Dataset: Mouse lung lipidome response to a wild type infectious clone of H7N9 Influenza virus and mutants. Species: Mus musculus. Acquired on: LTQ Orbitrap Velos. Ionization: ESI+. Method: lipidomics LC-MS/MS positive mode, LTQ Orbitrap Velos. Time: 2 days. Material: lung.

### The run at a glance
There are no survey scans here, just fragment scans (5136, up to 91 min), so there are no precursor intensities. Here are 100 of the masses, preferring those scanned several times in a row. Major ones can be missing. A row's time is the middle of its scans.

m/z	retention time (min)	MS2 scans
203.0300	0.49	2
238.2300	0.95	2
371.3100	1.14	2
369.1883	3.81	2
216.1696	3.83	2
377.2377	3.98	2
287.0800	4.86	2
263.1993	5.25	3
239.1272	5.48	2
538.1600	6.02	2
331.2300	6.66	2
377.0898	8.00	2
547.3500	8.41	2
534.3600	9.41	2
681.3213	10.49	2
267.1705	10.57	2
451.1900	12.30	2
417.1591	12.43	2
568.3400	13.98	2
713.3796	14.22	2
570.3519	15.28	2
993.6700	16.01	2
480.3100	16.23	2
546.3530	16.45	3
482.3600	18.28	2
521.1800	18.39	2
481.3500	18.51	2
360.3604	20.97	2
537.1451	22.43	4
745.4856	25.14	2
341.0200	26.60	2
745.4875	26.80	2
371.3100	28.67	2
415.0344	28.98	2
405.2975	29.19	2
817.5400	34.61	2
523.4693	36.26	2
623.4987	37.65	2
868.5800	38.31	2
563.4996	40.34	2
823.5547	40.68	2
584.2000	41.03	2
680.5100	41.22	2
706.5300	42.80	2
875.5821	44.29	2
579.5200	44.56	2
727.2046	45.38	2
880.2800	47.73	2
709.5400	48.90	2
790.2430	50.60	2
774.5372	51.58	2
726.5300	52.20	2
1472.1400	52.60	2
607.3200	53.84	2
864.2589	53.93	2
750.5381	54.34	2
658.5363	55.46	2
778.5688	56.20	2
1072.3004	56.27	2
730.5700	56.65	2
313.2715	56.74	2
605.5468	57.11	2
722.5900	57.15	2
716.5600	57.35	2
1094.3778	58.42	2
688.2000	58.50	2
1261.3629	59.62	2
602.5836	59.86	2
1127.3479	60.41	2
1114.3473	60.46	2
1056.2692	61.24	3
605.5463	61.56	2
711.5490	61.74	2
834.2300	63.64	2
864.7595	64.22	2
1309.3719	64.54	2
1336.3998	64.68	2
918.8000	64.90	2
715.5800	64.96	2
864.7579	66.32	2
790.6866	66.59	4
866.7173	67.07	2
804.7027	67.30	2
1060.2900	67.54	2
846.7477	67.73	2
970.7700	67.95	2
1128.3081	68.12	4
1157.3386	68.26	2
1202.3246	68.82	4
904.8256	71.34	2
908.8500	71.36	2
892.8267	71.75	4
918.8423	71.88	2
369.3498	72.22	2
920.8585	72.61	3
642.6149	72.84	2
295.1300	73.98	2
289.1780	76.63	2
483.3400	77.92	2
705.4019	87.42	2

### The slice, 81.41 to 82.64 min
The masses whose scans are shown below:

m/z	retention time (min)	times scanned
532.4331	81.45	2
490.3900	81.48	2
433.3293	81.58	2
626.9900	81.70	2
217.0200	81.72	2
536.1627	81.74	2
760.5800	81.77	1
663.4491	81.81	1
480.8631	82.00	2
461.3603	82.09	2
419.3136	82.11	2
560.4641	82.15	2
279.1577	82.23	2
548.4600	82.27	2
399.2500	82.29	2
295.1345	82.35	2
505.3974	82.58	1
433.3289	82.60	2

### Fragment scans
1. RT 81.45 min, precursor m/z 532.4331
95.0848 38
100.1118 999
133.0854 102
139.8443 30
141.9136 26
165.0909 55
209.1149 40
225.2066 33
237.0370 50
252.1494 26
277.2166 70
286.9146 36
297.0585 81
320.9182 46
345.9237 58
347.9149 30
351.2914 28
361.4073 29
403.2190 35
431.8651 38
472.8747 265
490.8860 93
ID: By mass alone: 165.0909 C10H13O2+, 133.0854 C6H13O3+, 100.1118 C6H14N+. Ranked ion formulas (unconfirmed): C33H58NO4+, score 0.37. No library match.

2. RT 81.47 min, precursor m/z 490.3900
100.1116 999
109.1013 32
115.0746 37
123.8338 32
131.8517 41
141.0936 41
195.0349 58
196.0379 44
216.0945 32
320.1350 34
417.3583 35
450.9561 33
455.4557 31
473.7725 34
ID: By mass alone: 100.1116 C6H14N+. Ranked ion formulas (unconfirmed): C27H56NO4S+, score 0.23. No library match.

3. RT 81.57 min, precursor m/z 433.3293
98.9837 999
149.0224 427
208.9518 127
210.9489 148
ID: Best ion formula, uncertain: C27H45O4+. Much of the strong signal is not assigned to this ion.

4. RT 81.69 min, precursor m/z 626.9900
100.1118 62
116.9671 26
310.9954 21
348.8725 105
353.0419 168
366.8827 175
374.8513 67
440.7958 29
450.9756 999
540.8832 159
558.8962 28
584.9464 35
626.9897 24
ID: Likely inorganic or metal-containing ion.

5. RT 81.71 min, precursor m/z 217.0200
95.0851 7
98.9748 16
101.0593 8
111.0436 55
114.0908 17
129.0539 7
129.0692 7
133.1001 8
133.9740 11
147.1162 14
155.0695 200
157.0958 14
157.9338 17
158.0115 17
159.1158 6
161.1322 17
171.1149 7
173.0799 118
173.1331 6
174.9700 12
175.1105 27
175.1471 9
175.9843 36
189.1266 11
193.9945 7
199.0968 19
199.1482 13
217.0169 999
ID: Formula: undetermined. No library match.

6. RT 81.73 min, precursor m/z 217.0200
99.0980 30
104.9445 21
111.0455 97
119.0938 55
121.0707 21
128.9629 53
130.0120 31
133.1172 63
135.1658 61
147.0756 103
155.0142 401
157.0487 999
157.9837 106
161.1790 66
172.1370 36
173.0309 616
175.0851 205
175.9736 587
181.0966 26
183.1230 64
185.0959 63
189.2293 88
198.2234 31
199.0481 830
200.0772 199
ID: Losses from the precursor: CO2 to 173.0309. Formula: undetermined. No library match.

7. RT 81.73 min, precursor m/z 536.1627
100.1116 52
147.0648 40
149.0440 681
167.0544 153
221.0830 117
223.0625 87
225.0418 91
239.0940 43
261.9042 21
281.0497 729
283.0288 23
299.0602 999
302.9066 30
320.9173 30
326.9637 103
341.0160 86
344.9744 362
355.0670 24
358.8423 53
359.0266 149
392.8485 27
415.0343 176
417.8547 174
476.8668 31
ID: By mass alone: 149.0440 C5H9O5+, 100.1116 C6H14N+. Formula: undetermined. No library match.

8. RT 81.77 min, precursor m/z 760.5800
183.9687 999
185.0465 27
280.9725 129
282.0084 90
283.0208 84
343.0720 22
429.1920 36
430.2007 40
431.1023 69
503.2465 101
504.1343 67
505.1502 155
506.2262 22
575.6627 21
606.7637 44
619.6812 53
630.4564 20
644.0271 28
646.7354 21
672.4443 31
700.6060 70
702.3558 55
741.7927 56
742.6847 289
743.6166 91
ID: Best ion formula, uncertain: C42H83NO8P+. A better scan would help confirm this. Much of the strong signal is not assigned to this ion.

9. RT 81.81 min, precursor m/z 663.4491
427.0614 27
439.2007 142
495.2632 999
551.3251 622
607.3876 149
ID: [M+H]+ of C42H63O4P, probably Tris(2,4-di-tert-butylphenyl)phosphate, CC(C)(C)c1ccc(OP(=O)(Oc2ccc(C(C)(C)C)cc2C(C)(C)C)Oc2ccc(C(C)(C)C)cc2C(C)(C)C)c(C(C)(C)C)c1. Class: Organic phosphoric acids and derivatives.
Possible structures for C42H63O4P [M+H]+ (probability): Tris(2,4-di-tert-butylphenyl)phosphate, CC(C)(C)c1ccc(OP(=O)(Oc2ccc(C(C)(C)C)cc2C(C)(C)C)Oc2ccc(C(C)(C)C)cc2C(C)(C)C)c(C(C)(C)C)c1 80%; tris(3,5-ditert-butylphenyl) phosphate, CC(C)(C)c1cc(OP(=O)(Oc2cc(C(C)(C)C)cc(C(C)(C)C)c2)Oc2cc(C(C)(C)C)cc(C(C)(C)C)c2)cc(C(C)(C)C)c1 4%; other 16%
Peak formulas, by exact mass: 439.2007: C26H32O4P+; 495.2632: C30H40O4P+; 551.3251: C34H48O4P+; 607.3876: C38H56O4P+ (loss of C4H8)

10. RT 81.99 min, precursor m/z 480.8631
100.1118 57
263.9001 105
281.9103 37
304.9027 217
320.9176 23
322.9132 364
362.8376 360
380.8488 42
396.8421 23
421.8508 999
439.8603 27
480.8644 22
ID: Likely inorganic or metal-containing ion.

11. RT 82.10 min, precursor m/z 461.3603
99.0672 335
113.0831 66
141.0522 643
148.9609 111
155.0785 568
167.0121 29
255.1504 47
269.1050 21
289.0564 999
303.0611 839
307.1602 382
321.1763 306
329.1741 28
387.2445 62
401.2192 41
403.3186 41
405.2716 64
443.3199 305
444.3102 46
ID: Best ion formula, uncertain: C29H49O4+. A better scan would help confirm this. Much of the strong signal is not assigned to this ion.

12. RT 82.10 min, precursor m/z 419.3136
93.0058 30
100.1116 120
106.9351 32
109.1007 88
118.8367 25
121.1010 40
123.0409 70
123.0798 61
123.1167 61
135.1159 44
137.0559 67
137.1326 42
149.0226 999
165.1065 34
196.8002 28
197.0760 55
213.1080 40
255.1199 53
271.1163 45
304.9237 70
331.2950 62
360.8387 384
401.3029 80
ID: Tentatively Diisononyl phthalate, CC(C)CCCCCCOC(=O)c1ccccc1C(=O)OCCCCCCC(C)C or a related isomer (C26H42O4, [M+H]+).
Possible structures for C26H42O4 [M+H]+ (probability): Diisononyl phthalate, CC(C)CCCCCCOC(=O)c1ccccc1C(=O)OCCCCCCC(C)C 50%; other 50%
Peak formulas, by exact mass: 109.1007: C8H13+; 121.1010: C9H13+; 123.0798: C8H11O+; 123.1167: C9H15+; 135.1159: C10H15+; 137.1326: C10H17+; 149.0226: C8H5O3+; 401.3029: C26H41O3+ (loss of H2O)

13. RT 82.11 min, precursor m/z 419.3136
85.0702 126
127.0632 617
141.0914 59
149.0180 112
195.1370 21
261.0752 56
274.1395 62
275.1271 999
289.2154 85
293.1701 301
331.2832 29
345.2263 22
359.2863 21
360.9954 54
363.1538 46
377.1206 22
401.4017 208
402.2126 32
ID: Best ion formula, uncertain: C26H43O4+. A better scan would help confirm this. Much of the strong signal is not assigned to this ion.

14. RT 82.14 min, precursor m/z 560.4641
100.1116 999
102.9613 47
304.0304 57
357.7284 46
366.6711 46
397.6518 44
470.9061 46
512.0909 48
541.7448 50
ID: Best ion formula, uncertain: C35H62NO4+.
Peak formulas, by exact mass: 100.1116: C6H14N+

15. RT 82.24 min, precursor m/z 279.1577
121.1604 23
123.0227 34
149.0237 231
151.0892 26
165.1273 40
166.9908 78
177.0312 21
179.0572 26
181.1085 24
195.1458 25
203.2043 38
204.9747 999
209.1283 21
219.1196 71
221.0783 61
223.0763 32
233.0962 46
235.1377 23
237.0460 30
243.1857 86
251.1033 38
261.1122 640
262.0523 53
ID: The ion is C16H23O4+. A better scan would help confirm this. Much of the strong signal is not assigned to this ion.

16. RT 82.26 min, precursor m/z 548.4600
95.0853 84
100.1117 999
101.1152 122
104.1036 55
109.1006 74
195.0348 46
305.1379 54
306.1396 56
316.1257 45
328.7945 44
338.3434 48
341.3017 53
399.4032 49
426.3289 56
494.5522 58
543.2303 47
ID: By mass alone: 109.1006 C8H13+, 100.1117 C6H14N+, 95.0853 C7H11+. Formula: undetermined. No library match.

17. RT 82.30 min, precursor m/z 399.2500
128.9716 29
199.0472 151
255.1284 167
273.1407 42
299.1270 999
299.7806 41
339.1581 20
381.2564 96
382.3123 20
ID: The ion is C18H40O7P+. A better scan would help confirm this.

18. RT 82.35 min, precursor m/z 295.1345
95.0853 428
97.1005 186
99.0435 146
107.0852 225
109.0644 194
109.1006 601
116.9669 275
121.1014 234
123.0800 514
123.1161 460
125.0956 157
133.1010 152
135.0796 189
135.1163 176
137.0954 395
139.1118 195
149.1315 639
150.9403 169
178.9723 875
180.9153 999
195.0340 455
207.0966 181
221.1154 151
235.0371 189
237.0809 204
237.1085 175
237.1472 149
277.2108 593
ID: By mass alone: 149.1315 C11H17+, 137.0954 C9H13O+, 135.1163 C10H15+, 135.0796 C9H11O+, 133.1010 C10H13+, 125.0956 C8H13O+, 123.1161 C9H15+, 123.0800 C8H11O+, 109.1006 C8H13+, 109.0644 C7H9O+, 107.0852 C8H11+, 99.0435 C5H7O2+, 97.1005 C7H13+, 95.0853 C7H11+. Formula: undetermined. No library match.

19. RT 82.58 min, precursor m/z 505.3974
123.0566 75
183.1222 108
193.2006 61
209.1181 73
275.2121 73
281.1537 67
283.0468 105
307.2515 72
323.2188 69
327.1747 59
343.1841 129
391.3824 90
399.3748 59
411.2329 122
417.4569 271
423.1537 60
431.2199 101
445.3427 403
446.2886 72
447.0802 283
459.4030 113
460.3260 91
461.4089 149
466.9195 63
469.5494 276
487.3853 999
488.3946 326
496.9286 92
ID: Best ion formula, uncertain: C30H53N2O4+.

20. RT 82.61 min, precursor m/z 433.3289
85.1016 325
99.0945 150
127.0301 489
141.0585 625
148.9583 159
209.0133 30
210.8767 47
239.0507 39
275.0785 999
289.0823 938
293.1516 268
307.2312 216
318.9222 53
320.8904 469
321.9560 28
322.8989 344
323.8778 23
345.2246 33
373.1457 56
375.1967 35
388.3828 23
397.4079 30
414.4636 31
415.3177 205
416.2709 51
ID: Best ion formula, uncertain: C27H45O4+. A better scan would help confirm this. Much of the strong signal is not assigned to this ion.

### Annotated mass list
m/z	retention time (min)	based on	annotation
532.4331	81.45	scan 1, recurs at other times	unknown (perhaps background, or a peak's tail)
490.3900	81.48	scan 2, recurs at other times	unknown (perhaps background, or a peak's tail)
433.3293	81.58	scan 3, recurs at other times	tentatively C27H45O4+ (the spectrum may be mixed) (perhaps background, or a peak's tail)
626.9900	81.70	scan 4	probably an inorganic or metal-containing ion
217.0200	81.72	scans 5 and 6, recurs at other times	unknown (perhaps background, or a peak's tail)
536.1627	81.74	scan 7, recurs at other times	unknown (perhaps background, or a peak's tail)
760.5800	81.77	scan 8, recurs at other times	tentatively C42H83NO8P+ (the spectrum may be mixed) (perhaps background, or a peak's tail)
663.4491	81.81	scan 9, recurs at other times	likely Tris(2,4-di-tert-butylphenyl)phosphate, C42H63O4P [M+H]+, usually a lab contaminant (perhaps background, or a peak's tail)
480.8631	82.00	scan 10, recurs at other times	probably an inorganic or metal-containing ion (perhaps background, or a peak's tail)
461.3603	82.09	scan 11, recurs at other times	tentatively C29H49O4+ (the spectrum may be mixed) (perhaps background, or a peak's tail)
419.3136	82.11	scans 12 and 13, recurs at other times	tentatively Diisononyl phthalate or an isomer, C26H42O4 [M+H]+, usually a lab contaminant (perhaps background, or a peak's tail)
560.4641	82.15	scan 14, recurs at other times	tentatively C35H62NO4+ (perhaps background, or a peak's tail)
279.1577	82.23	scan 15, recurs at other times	probably C16H23O4+ (the spectrum may be mixed) (perhaps background, or a peak's tail)
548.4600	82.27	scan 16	unknown
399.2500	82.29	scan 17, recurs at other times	probably C18H40O7P+ (perhaps background, or a peak's tail)
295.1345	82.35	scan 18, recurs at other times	unknown (perhaps background, or a peak's tail)
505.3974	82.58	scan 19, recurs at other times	tentatively C30H53N2O4+ (perhaps background, or a peak's tail)
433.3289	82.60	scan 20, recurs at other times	tentatively C27H45O4+ (the spectrum may be mixed) (perhaps background, or a peak's tail)